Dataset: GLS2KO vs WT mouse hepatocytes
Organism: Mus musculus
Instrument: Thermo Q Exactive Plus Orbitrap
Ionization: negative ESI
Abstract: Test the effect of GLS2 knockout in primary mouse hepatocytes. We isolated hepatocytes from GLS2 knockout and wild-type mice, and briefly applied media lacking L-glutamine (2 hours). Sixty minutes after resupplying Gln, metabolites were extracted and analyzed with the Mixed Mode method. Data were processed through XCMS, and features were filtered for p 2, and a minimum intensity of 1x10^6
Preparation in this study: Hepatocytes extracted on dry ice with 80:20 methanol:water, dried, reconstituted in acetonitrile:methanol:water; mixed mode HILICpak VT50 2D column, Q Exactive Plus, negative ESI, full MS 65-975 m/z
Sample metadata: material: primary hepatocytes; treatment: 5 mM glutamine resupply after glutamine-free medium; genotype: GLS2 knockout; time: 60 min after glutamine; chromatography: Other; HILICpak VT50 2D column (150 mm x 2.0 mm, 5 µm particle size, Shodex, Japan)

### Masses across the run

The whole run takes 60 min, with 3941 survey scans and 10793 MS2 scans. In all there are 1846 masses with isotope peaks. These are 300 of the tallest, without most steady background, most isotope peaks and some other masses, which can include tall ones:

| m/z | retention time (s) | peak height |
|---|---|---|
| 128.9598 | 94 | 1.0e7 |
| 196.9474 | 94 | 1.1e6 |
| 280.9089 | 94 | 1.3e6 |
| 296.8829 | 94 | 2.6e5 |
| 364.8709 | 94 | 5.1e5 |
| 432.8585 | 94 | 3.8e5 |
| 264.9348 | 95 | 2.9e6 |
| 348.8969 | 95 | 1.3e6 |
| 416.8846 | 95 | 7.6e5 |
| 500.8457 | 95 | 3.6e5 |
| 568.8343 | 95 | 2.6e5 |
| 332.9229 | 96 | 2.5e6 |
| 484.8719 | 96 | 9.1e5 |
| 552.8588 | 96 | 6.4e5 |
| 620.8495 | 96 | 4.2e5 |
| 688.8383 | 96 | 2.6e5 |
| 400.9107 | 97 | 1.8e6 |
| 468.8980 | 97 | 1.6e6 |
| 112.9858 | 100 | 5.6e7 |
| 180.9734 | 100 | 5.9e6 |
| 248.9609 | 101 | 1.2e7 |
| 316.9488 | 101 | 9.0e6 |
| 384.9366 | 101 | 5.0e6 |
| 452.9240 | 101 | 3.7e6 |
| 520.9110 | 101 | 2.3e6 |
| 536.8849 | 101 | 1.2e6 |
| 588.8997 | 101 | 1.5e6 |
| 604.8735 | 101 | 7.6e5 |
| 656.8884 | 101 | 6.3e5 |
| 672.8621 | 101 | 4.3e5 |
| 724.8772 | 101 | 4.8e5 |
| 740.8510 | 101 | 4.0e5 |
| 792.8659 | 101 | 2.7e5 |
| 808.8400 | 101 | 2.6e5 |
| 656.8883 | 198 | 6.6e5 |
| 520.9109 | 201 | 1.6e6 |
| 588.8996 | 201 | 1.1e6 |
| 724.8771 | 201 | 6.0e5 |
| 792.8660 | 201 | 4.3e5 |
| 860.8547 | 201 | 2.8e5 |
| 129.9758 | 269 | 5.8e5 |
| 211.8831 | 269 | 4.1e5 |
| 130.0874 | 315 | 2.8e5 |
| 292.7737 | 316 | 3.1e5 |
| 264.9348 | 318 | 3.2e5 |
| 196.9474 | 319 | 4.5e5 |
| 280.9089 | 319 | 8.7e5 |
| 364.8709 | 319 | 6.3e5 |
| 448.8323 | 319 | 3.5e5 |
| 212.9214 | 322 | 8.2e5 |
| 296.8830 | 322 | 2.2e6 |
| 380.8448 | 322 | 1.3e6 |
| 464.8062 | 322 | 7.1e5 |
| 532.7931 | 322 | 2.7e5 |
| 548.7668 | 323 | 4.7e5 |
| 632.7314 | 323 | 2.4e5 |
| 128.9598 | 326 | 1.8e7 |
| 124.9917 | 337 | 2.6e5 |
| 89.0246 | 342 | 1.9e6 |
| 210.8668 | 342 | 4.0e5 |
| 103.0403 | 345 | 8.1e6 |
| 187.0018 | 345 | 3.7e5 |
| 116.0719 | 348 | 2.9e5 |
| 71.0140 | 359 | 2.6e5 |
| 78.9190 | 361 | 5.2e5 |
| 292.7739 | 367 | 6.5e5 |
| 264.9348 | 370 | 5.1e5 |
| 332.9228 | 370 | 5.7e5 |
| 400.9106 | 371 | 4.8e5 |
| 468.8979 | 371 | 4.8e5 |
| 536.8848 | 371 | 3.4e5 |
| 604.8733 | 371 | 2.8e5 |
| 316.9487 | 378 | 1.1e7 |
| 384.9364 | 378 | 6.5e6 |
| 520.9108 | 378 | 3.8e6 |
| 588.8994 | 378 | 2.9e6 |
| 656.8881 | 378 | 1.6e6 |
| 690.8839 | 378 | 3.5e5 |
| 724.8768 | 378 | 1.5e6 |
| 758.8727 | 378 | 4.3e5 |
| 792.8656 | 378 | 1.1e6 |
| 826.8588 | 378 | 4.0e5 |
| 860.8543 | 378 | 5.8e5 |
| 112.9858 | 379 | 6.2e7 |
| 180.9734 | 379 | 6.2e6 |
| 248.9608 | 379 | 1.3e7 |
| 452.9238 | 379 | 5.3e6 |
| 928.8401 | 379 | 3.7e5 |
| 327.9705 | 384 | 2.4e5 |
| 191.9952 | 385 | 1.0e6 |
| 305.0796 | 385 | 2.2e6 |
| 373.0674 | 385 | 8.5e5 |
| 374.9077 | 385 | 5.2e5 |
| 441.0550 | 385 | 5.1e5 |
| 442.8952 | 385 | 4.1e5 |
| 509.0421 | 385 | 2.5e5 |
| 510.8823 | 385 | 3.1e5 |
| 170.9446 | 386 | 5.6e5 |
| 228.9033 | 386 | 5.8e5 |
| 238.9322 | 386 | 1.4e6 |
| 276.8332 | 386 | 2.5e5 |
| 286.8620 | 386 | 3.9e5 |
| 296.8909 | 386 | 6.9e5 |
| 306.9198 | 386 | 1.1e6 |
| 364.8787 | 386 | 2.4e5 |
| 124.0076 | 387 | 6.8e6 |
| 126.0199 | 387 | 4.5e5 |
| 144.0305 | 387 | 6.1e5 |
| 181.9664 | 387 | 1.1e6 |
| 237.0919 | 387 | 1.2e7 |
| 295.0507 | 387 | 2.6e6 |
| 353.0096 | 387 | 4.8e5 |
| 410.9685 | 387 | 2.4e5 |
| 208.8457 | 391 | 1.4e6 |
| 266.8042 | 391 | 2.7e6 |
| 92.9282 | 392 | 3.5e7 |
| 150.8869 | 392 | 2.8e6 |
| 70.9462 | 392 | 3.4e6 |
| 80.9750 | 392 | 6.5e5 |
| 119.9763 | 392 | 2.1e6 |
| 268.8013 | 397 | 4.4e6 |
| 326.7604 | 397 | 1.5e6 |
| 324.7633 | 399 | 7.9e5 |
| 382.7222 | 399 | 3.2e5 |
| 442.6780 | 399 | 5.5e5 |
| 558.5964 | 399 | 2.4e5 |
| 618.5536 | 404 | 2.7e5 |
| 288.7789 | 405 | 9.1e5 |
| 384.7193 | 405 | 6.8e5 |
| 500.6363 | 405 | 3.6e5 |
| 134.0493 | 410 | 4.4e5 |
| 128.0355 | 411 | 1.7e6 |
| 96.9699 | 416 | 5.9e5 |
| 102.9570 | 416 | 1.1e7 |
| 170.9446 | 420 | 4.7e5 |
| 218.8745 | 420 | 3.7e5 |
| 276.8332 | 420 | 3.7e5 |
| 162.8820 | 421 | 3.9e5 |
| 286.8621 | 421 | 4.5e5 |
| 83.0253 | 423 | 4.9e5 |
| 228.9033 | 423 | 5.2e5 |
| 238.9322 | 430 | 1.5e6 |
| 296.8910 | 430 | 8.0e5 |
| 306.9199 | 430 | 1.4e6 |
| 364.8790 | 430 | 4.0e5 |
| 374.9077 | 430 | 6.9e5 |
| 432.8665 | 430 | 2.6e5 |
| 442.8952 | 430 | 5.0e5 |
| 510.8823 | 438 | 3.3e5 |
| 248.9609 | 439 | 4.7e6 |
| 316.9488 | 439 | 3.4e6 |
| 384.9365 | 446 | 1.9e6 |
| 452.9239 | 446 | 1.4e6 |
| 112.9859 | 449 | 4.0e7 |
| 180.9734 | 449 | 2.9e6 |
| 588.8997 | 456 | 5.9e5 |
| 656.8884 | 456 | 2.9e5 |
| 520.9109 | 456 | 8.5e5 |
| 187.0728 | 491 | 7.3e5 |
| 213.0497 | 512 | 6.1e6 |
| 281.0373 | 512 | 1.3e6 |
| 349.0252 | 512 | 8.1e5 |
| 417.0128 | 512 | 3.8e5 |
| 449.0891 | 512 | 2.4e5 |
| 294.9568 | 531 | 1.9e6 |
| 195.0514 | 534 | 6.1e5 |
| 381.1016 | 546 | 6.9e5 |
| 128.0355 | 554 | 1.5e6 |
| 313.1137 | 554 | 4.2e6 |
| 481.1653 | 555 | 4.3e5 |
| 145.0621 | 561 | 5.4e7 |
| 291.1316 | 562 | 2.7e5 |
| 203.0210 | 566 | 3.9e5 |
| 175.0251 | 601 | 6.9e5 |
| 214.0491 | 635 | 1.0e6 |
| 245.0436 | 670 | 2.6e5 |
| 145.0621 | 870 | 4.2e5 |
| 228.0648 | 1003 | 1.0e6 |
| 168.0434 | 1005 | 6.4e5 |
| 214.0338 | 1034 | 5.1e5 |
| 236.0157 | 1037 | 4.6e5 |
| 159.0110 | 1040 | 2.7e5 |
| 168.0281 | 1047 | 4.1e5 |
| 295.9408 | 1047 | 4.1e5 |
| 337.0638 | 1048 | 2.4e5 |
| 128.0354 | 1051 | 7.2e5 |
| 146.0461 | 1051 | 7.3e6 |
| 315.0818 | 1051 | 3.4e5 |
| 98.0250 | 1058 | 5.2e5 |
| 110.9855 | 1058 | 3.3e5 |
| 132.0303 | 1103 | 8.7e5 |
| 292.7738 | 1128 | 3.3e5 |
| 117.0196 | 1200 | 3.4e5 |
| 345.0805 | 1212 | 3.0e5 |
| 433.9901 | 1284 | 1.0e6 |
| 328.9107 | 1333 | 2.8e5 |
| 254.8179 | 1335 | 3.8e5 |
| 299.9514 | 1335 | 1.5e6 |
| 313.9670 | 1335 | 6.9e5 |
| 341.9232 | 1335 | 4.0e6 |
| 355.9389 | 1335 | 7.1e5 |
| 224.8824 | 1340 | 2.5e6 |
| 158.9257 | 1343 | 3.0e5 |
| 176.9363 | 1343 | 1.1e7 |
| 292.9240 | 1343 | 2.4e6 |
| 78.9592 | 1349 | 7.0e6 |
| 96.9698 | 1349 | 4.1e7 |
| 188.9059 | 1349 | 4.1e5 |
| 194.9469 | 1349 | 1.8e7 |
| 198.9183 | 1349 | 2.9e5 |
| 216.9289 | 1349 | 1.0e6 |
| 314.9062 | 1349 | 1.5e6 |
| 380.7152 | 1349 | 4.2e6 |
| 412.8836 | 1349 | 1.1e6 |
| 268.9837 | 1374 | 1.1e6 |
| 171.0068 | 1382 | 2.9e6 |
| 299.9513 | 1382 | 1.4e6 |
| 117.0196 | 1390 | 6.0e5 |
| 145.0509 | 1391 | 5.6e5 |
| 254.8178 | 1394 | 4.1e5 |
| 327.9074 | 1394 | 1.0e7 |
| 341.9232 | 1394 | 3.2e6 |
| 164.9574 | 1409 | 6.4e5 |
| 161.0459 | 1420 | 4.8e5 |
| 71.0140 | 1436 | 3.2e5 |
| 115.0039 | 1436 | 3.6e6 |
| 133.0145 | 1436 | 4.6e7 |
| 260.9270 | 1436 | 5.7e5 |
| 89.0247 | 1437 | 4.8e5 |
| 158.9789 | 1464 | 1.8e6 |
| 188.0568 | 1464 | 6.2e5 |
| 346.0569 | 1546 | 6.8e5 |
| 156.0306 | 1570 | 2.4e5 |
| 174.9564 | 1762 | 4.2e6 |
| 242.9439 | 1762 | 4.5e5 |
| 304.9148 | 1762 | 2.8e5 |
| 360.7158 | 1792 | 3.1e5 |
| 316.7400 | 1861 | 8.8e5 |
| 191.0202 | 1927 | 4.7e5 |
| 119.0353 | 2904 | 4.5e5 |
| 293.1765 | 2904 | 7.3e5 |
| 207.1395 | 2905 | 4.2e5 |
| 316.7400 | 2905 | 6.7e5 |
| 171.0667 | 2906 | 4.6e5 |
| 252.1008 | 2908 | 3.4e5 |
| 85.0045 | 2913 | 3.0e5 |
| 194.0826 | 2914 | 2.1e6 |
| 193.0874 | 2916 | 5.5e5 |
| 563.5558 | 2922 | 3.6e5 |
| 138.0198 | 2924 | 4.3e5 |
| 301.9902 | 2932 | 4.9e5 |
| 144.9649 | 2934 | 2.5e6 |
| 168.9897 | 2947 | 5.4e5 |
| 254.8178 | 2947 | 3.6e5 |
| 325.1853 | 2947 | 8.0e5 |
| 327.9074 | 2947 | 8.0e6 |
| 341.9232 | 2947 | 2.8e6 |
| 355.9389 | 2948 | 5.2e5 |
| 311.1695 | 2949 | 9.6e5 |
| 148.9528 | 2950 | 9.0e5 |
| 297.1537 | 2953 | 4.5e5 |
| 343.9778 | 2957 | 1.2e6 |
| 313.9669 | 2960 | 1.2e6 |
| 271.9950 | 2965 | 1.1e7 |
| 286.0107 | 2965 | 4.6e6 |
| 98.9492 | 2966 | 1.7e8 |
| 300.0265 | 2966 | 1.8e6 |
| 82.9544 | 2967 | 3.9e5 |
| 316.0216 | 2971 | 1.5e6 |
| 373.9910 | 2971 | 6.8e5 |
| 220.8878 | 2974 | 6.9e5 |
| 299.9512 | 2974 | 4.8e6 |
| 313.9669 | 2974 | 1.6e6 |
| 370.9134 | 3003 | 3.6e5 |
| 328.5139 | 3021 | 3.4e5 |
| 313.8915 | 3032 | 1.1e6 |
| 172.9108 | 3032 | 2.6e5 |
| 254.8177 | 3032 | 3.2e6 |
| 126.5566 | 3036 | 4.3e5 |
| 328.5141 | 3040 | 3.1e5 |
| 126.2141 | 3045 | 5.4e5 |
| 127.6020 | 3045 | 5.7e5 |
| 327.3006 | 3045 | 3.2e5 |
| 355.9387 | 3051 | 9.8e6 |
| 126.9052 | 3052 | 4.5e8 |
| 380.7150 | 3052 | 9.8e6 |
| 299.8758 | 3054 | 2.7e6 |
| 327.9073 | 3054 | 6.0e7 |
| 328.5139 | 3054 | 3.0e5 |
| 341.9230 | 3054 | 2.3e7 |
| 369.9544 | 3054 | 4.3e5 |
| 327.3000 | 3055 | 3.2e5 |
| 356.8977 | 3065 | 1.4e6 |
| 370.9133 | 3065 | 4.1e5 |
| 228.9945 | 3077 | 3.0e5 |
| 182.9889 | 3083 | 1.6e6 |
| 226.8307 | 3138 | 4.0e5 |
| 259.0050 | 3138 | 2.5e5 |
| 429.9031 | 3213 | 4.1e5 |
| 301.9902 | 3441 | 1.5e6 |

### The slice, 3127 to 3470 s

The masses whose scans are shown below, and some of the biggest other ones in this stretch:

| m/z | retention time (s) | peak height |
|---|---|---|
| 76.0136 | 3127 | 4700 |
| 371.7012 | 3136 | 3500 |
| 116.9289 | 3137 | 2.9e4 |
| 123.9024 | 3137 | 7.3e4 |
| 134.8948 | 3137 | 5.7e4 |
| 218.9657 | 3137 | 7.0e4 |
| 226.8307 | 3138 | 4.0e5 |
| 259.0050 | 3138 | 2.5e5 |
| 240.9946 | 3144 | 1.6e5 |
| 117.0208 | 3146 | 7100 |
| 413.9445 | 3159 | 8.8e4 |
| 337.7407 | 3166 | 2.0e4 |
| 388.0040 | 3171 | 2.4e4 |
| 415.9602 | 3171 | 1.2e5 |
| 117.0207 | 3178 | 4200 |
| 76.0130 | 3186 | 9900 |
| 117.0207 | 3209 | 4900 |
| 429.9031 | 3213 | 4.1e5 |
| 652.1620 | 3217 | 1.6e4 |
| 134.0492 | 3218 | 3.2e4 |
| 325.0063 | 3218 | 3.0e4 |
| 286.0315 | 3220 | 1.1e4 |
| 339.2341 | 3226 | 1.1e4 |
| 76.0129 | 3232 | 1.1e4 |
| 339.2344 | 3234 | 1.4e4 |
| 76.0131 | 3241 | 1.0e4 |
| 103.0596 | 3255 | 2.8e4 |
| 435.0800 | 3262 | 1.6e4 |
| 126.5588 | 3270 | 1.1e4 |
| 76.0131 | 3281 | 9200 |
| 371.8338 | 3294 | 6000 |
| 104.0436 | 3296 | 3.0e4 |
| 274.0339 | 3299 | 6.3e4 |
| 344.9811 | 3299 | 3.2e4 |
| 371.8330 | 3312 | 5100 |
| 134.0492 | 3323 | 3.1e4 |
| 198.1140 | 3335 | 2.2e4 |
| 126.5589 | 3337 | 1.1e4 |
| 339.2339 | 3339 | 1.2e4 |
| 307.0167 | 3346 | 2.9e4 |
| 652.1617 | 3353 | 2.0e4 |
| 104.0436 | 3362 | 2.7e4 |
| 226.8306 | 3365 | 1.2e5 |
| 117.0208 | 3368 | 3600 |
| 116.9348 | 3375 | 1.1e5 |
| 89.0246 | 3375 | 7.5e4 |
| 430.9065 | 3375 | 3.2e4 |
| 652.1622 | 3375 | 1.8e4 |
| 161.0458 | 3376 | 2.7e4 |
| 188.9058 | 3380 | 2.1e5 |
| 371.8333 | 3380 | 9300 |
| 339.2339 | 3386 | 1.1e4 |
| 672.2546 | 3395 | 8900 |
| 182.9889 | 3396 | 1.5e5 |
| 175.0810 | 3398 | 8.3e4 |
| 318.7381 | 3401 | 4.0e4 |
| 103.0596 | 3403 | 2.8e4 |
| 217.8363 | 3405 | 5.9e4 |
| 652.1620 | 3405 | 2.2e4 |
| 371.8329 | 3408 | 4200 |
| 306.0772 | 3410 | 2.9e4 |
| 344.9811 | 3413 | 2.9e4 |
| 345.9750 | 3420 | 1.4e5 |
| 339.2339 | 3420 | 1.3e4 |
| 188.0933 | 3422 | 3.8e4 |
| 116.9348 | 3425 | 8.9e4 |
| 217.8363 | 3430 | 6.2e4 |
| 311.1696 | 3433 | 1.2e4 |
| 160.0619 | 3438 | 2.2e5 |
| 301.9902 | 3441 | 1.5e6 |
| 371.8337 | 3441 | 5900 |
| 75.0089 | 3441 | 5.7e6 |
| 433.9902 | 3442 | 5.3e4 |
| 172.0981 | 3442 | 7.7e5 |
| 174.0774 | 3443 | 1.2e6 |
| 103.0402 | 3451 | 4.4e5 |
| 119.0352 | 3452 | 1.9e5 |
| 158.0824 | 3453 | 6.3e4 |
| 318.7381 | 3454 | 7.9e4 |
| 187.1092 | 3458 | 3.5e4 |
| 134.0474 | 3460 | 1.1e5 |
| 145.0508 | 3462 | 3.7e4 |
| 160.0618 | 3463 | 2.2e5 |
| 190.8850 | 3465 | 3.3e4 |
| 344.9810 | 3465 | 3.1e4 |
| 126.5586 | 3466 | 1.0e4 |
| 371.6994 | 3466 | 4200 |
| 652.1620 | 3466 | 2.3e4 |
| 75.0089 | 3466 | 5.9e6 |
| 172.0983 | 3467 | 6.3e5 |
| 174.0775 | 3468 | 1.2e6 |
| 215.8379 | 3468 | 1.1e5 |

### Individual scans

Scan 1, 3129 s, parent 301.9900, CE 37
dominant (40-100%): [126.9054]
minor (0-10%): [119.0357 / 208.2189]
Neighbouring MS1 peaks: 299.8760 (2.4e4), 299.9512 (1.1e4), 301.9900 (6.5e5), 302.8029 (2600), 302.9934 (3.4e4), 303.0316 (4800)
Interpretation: Likely inorganic or metal-containing ion.

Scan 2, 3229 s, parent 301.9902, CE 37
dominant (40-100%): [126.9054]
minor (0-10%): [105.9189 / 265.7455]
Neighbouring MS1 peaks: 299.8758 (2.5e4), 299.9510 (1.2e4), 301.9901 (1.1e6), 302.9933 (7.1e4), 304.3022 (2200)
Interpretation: Likely inorganic or metal-containing ion.

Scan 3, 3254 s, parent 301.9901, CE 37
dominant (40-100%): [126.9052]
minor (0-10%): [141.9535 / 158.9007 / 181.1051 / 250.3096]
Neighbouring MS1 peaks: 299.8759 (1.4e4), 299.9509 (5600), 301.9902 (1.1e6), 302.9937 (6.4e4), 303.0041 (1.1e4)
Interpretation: Likely inorganic or metal-containing ion.

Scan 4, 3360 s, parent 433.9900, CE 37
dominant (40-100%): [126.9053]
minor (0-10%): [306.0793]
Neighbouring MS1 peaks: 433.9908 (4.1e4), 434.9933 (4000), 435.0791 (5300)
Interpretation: Likely inorganic or metal-containing ion.

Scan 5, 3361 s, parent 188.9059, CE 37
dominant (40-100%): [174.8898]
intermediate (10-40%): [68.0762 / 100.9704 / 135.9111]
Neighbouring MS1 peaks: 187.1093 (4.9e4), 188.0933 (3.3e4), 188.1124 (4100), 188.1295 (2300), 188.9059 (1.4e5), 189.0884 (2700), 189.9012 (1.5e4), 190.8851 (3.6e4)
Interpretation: Likely inorganic or metal-containing ion.

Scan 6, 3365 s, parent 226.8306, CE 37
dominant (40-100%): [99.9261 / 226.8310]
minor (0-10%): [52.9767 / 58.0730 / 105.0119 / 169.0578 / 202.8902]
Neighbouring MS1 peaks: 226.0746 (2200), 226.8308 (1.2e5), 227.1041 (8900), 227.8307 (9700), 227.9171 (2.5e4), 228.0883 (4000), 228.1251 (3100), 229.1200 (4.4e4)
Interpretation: Likely inorganic or metal-containing ion.

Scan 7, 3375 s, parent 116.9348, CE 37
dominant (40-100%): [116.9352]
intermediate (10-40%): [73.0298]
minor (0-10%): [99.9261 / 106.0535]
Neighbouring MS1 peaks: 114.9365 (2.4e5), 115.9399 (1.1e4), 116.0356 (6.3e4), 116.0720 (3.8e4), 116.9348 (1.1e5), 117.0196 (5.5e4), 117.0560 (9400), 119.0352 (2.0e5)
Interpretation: Best ion formula, uncertain: C3H2Br-.

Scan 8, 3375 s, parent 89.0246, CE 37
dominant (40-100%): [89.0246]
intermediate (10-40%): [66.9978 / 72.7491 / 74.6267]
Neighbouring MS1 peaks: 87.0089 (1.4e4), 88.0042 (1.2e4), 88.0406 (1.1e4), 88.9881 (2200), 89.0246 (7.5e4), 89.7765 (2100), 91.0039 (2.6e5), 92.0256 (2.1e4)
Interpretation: Composition C3H5O3-; not identified further. This scan alone may not settle the call. Some main peaks are unassigned, so the spectrum may be mixed.

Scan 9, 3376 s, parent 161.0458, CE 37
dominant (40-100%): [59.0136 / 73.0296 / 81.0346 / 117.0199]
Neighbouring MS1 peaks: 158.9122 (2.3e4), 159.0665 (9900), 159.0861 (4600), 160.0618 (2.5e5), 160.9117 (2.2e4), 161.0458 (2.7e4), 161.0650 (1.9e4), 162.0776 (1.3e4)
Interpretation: Composition C6H9O5-; not identified further.
Peak formulas, by exact mass:
- 117.0199 C4H5O4- (C2H4O lost)
- 81.0346 C5H5O- (CH4O4 lost)
- 73.0296 C3H5O2- (C3H4O3 lost)
- 59.0136 C2H3O2-

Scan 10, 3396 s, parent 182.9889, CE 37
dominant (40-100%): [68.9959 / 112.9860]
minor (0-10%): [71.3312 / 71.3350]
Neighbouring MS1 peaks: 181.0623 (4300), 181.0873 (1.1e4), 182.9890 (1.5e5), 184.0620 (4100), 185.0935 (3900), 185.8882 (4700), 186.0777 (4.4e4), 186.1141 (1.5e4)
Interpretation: Composition C3HF6O2-; not identified further.
Peak formulas, by exact mass:
- 112.9860 C2F3O2- (CHF3 lost)
- 68.9959 CF3-

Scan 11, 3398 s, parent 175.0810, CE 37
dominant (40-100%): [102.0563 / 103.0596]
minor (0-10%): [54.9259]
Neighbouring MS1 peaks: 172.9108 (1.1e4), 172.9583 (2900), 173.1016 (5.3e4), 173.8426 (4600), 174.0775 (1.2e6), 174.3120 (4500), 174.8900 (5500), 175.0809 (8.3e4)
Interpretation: Ion C8H15O2S-, likely [M-H]- of C8H16O2S; structure open.
Structure candidates for C8H16O2S [M-H]-, most likely first:
- 3-(3-methylbutylsulfanyl)propanoic acid, CC(C)CCSCCC(=O)O: 0.18
- 3-pentylsulfanylpropanoic acid, CCCCCSCCC(=O)O: 0.15
- other: 0.67
Peak formulas, by exact mass:
- 103.0596 C5H11S- (C3H4O2 lost)

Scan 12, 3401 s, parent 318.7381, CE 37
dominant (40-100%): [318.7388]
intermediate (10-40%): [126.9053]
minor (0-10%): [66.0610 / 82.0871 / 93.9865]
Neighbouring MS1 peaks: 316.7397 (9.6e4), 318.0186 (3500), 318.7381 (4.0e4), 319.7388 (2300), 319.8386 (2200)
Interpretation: Likely inorganic or metal-containing ion.

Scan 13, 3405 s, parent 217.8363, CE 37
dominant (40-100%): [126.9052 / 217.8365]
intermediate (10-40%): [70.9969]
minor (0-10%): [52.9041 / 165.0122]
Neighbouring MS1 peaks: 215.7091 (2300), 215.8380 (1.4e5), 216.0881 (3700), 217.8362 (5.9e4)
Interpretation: Likely inorganic or metal-containing ion.

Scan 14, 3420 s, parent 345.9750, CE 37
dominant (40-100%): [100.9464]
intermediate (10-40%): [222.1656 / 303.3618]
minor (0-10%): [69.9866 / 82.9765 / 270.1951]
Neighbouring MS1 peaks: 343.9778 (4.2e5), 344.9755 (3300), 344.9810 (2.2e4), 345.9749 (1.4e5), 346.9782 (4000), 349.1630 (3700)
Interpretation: Likely inorganic or metal-containing ion.

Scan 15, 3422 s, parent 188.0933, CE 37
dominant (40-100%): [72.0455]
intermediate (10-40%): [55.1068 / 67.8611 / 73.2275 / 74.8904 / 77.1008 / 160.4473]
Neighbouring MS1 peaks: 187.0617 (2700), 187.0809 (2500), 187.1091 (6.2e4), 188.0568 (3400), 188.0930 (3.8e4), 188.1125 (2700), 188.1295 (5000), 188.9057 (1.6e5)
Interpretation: Ion C8H14NO4-, likely [M-H]- of C8H15NO4; structure open. Some main peaks are unassigned, so the spectrum may be mixed.

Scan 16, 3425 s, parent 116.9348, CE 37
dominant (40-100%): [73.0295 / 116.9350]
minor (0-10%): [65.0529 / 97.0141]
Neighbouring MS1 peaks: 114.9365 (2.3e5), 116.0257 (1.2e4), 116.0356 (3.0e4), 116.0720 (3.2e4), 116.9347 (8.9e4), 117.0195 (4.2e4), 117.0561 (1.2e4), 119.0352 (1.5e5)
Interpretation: Best ion formula, uncertain: C3H2Br-.

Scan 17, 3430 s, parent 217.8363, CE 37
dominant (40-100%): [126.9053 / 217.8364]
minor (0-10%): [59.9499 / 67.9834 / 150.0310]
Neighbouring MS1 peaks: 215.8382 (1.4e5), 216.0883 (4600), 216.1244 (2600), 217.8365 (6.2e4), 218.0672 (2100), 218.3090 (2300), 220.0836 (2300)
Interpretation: Likely inorganic or metal-containing ion.

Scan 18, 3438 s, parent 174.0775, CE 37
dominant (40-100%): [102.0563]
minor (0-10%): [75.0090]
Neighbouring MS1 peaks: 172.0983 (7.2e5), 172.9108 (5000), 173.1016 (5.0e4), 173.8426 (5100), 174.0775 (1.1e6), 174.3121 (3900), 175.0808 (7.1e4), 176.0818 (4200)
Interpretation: Ion C7H12NO4-, likely [M-H]- of C7H13NO4; structure open.
Peak formulas, by exact mass:
- 102.0563 C4H8NO2- (C3H4O2 lost)
- 75.0090 C2H3O3- (C5H9NO lost)

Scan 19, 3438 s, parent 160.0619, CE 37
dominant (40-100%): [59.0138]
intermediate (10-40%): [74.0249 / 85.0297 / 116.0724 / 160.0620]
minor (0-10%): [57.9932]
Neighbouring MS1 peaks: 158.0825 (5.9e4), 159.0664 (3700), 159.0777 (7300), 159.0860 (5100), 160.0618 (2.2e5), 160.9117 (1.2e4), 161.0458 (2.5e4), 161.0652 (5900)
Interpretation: Ion C6H10NO4-, likely [M-H]- of C6H11NO4; structure open.
Structure candidates for C6H11NO4 [M-H]-, most likely first:
- 4-[acetyl(hydroxy)amino]butanoic acid, CC(=O)N(O)CCCC(=O)O: 0.26
- other: 0.74
Peak formulas, by exact mass:
- 160.0620 C6H10NO4- (precursor)
- 116.0724 C5H10NO2- (CO2 lost)
- 85.0297 C4H5O2- (C2H5NO2 lost)
- 74.0249 C2H4NO2- (C4H6O2 lost)
- 59.0138 C2H3O2-
- 57.9932 CNO2-

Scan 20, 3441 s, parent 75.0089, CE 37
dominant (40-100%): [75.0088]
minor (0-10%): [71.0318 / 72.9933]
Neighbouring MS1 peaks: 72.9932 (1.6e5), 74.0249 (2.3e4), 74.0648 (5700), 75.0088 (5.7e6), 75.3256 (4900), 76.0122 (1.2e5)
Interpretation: Composition C2H3O3-; not identified further. Possibly formed in the source.

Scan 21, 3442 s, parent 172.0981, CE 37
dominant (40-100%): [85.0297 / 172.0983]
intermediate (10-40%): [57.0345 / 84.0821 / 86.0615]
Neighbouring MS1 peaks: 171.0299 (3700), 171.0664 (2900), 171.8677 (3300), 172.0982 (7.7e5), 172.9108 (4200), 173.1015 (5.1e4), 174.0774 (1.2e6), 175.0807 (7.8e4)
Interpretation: Ion C8H14NO3-, likely [M-H]- of C8H15NO3; structure open.
Structure candidates for C8H15NO3 [M-H]-, most likely first:
- CC(C)(C(=O)O)N1CCOCC1: 0.33
- other: 0.67
Peak formulas, by exact mass:
- 172.0983 C8H14NO3- (precursor)
- 86.0615 C4H8NO- (C4H6O2 lost)
- 85.0297 C4H5O2- (C4H9NO lost)
- 84.0821 C5H10N- (C3H4O3 lost)
- 57.0345 C3H5O-

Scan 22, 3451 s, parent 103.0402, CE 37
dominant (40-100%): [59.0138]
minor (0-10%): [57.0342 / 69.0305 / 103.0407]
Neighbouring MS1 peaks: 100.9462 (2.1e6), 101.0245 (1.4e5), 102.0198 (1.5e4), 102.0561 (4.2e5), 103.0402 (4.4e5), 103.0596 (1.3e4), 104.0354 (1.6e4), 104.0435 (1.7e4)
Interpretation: Composition C4H7O3-; not identified further.
Peak formulas, by exact mass:
- 103.0407 C4H7O3- (precursor)
- 59.0138 C2H3O2- (C2H4O lost)
- 57.0342 C3H5O- (CH2O2 lost)

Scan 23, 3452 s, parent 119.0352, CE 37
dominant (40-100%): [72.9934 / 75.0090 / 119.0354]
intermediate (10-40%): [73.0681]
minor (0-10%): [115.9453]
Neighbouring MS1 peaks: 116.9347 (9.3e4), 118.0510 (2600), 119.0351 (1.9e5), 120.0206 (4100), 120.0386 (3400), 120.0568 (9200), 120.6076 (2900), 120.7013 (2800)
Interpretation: Composition C4H7O4-; not identified further.
Peak formulas, by exact mass:
- 119.0354 C4H7O4- (precursor)
- 75.0090 C2H3O3- (C2H4O lost)
- 72.9934 C2HO3- (C2H6O lost)

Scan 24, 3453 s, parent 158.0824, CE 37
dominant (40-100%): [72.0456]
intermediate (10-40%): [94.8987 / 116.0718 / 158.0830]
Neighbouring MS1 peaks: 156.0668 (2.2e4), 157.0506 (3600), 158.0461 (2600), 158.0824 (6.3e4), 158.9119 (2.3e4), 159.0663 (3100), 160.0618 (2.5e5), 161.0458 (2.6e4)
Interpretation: Ion C7H12NO3-, likely [M-H]- of C7H13NO3; structure open.
Peak formulas, by exact mass:
- 158.0830 C7H12NO3- (precursor)
- 116.0718 C5H10NO2- (C2H2O lost)
- 72.0456 C3H6NO- (C4H6O2 lost)

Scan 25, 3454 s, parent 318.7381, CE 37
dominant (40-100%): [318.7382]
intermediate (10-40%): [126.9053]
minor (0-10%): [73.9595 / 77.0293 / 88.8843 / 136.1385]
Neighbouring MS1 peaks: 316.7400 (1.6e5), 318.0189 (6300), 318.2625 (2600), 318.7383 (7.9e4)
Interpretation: Likely inorganic or metal-containing ion.

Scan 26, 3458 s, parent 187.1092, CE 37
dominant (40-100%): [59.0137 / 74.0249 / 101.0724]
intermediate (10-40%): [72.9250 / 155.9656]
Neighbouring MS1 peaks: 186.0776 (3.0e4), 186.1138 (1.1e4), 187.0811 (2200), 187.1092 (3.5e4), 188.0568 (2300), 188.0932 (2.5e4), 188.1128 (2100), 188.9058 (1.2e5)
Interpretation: Ion C8H15N2O3-, likely [M-H]- of C8H16N2O3; structure open.
Peak formulas, by exact mass:
- 101.0724 C4H9N2O- (C4H6O2 lost)
- 74.0249 C2H4NO2-
- 59.0137 C2H3O2-

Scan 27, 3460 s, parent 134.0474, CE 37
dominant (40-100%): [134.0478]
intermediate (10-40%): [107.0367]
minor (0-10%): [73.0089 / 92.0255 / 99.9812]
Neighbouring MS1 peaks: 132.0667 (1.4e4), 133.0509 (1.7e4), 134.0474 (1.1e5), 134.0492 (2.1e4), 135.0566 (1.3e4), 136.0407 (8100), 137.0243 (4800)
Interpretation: Tentatively Adenine, Nc1nc[nH]c2ncnc1-2 (C5H5N5, [M-H]-).
Structure candidates for C5H5N5 [M-H]-, most likely first:
- Adenine, Nc1nc[nH]c2ncnc1-2: 0.66
- 1H-Pyrazolo[3,4-d]pyrimidin-4-amine, Nc1ncnc2[nH]ncc12: 0.05
- other: 0.29
Peak formulas, by exact mass:
- 134.0478 C5H4N5- (precursor)
- 107.0367 C4H3N4- (HCN lost)
- 92.0255 C4H2N3- (CH2N2 lost)

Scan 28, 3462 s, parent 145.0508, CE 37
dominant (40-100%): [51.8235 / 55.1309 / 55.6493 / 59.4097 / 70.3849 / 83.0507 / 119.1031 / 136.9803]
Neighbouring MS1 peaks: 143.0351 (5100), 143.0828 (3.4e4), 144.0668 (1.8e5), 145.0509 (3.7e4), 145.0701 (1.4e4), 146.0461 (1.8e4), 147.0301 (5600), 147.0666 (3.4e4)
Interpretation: Composition C6H9O4-; not identified further. Some main peaks are unassigned, so the spectrum may be mixed.

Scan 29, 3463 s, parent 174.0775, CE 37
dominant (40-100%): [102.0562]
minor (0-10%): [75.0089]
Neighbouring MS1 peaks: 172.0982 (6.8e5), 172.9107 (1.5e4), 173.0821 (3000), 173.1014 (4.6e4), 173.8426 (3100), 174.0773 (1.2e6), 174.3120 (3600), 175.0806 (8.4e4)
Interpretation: Ion C7H12NO4-, likely [M-H]- of C7H13NO4; structure open.
Peak formulas, by exact mass:
- 102.0562 C4H8NO2- (C3H4O2 lost)
- 75.0089 C2H3O3- (C5H9NO lost)

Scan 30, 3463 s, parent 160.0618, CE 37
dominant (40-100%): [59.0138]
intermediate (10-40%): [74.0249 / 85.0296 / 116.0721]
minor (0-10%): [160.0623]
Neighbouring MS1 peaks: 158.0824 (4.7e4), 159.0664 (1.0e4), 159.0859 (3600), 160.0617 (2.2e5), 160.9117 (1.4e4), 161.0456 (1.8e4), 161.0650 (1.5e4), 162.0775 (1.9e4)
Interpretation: Ion C6H10NO4-, likely [M-H]- of C6H11NO4; structure open.
Structure candidates for C6H11NO4 [M-H]-, most likely first:
- 4-[acetyl(hydroxy)amino]butanoic acid, CC(=O)N(O)CCCC(=O)O: 0.26
- other: 0.74
Peak formulas, by exact mass:
- 160.0623 C6H10NO4- (precursor)
- 116.0721 C5H10NO2- (CO2 lost)
- 85.0296 C4H5O2- (C2H5NO2 lost)
- 74.0249 C2H4NO2- (C4H6O2 lost)
- 59.0138 C2H3O2-

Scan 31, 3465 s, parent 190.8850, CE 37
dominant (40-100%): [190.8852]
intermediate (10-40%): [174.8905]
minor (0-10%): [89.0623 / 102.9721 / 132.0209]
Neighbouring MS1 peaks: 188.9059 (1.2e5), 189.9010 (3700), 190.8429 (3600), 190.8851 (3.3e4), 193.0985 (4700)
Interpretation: Likely inorganic or metal-containing ion.

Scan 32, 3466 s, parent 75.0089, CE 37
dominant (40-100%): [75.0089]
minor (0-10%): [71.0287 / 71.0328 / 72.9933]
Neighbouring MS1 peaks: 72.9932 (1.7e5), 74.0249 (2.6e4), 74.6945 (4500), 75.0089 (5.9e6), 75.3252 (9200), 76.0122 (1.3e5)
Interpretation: Composition C2H3O3-; not identified further. Possibly formed in the source.

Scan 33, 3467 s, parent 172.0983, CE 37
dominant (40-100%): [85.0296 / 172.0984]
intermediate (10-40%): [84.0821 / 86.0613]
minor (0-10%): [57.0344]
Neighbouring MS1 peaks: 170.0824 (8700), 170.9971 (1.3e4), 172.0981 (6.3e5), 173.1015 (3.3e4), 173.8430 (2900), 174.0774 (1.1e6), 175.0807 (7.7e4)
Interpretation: Ion C8H14NO3-, likely [M-H]- of C8H15NO3; structure open.
Structure candidates for C8H15NO3 [M-H]-, most likely first:
- CC(C)(C(=O)O)N1CCOCC1: 0.33
- other: 0.67
Peak formulas, by exact mass:
- 172.0984 C8H14NO3- (precursor)
- 86.0613 C4H8NO- (C4H6O2 lost)
- 85.0296 C4H5O2- (C4H9NO lost)
- 84.0821 C5H10N- (C3H4O3 lost)
- 57.0344 C3H5O-

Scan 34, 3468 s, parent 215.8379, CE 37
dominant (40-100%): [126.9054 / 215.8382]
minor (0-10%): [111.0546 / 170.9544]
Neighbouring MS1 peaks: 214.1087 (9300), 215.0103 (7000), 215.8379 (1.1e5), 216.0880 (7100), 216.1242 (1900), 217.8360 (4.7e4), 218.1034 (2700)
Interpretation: Likely inorganic or metal-containing ion.

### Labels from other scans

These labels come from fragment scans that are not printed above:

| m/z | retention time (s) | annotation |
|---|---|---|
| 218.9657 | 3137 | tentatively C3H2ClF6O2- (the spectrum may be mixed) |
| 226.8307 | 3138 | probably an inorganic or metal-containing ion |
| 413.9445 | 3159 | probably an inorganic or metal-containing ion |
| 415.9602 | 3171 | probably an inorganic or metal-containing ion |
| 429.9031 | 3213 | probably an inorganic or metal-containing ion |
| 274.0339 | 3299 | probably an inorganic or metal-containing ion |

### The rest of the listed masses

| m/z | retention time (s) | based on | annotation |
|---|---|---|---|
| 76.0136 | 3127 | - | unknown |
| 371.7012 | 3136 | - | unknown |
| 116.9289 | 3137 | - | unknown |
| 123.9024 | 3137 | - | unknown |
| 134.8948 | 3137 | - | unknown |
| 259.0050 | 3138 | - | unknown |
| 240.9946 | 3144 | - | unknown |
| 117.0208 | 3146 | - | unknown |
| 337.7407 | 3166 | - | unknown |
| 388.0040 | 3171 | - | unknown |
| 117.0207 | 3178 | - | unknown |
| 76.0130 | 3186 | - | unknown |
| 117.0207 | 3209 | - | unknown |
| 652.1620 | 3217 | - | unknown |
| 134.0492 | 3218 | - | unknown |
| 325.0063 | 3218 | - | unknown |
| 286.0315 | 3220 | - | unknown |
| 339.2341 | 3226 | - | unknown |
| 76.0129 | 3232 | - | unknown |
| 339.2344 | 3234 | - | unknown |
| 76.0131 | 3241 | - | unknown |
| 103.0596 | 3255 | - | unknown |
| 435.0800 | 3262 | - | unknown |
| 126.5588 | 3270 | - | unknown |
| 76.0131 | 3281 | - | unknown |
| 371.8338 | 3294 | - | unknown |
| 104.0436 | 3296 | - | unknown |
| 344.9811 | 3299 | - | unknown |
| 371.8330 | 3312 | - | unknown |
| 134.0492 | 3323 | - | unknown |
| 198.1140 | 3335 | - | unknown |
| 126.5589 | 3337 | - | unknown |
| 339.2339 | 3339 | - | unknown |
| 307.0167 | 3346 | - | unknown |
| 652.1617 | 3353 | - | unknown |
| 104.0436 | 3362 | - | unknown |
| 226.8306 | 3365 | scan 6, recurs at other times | probably an inorganic or metal-containing ion (perhaps background, or a peak's tail) |
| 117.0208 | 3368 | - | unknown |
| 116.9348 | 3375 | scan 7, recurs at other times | tentatively C3H2Br- (perhaps background, or a peak's tail) |
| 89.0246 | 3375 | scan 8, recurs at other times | probably C3H5O3- (the spectrum may be mixed) (perhaps background, or a peak's tail) |
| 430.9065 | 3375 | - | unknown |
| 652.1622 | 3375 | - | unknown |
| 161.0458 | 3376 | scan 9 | C6H9O5- |
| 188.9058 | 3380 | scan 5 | probably an inorganic or metal-containing ion |
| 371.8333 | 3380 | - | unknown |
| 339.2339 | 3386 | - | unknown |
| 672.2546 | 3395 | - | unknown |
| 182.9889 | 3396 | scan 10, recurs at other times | C3HF6O2- (perhaps background, or a peak's tail) |
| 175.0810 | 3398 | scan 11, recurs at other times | probably C8H16O2S [M-H]- (perhaps background, or a peak's tail) |
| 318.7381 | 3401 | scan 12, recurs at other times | probably an inorganic or metal-containing ion (perhaps background, or a peak's tail) |
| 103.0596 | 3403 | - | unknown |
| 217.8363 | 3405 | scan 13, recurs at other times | probably an inorganic or metal-containing ion (perhaps background, or a peak's tail) |
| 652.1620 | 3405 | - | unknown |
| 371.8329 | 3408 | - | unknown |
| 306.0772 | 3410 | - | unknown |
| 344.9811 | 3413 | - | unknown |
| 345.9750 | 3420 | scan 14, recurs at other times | probably an inorganic or metal-containing ion (perhaps background, or a peak's tail) |
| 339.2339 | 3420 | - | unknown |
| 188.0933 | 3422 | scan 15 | probably C8H15NO4 [M-H]- (the spectrum may be mixed) |
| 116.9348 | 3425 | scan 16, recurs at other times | tentatively C3H2Br- (perhaps background, or a peak's tail) |
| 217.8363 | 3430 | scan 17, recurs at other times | probably an inorganic or metal-containing ion (perhaps background, or a peak's tail) |
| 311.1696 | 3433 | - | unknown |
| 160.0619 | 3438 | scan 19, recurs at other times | probably C6H11NO4 [M-H]- (perhaps background, or a peak's tail) |
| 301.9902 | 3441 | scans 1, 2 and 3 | probably an inorganic or metal-containing ion |
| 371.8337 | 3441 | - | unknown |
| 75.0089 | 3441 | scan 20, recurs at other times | probably C2H3O3- (perhaps background, or a peak's tail) |
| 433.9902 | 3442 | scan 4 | probably an inorganic or metal-containing ion |
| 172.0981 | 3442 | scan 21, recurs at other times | probably C8H15NO3 [M-H]- (perhaps background, or a peak's tail) |
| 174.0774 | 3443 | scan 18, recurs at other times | probably C7H13NO4 [M-H]- (perhaps background, or a peak's tail) |
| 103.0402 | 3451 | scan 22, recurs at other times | C4H7O3- (perhaps background, or a peak's tail) |
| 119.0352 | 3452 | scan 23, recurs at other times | C4H7O4- (perhaps background, or a peak's tail) |
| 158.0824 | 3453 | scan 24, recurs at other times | probably C7H13NO3 [M-H]- (perhaps background, or a peak's tail) |
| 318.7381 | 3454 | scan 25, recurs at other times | probably an inorganic or metal-containing ion (perhaps background, or a peak's tail) |
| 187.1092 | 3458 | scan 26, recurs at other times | probably C8H16N2O3 [M-H]- (perhaps background, or a peak's tail) |
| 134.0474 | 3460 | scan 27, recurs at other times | tentatively Adenine, C5H5N5 [M-H]- (perhaps background, or a peak's tail) |
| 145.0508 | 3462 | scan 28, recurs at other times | probably C6H9O4- (the spectrum may be mixed) (perhaps background, or a peak's tail) |
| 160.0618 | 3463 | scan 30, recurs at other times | probably C6H11NO4 [M-H]- (perhaps background, or a peak's tail) |
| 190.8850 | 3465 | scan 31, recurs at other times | probably an inorganic or metal-containing ion (perhaps background, or a peak's tail) |
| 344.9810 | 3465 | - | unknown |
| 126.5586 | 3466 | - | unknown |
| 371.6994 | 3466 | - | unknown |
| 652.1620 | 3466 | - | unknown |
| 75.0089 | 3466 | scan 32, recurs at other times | probably C2H3O3- (perhaps background, or a peak's tail) |
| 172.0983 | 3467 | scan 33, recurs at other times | probably C8H15NO3 [M-H]- (perhaps background, or a peak's tail) |
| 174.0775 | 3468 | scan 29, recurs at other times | probably C7H13NO4 [M-H]- (perhaps background, or a peak's tail) |
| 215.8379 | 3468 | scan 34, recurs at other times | probably an inorganic or metal-containing ion (perhaps background, or a peak's tail) |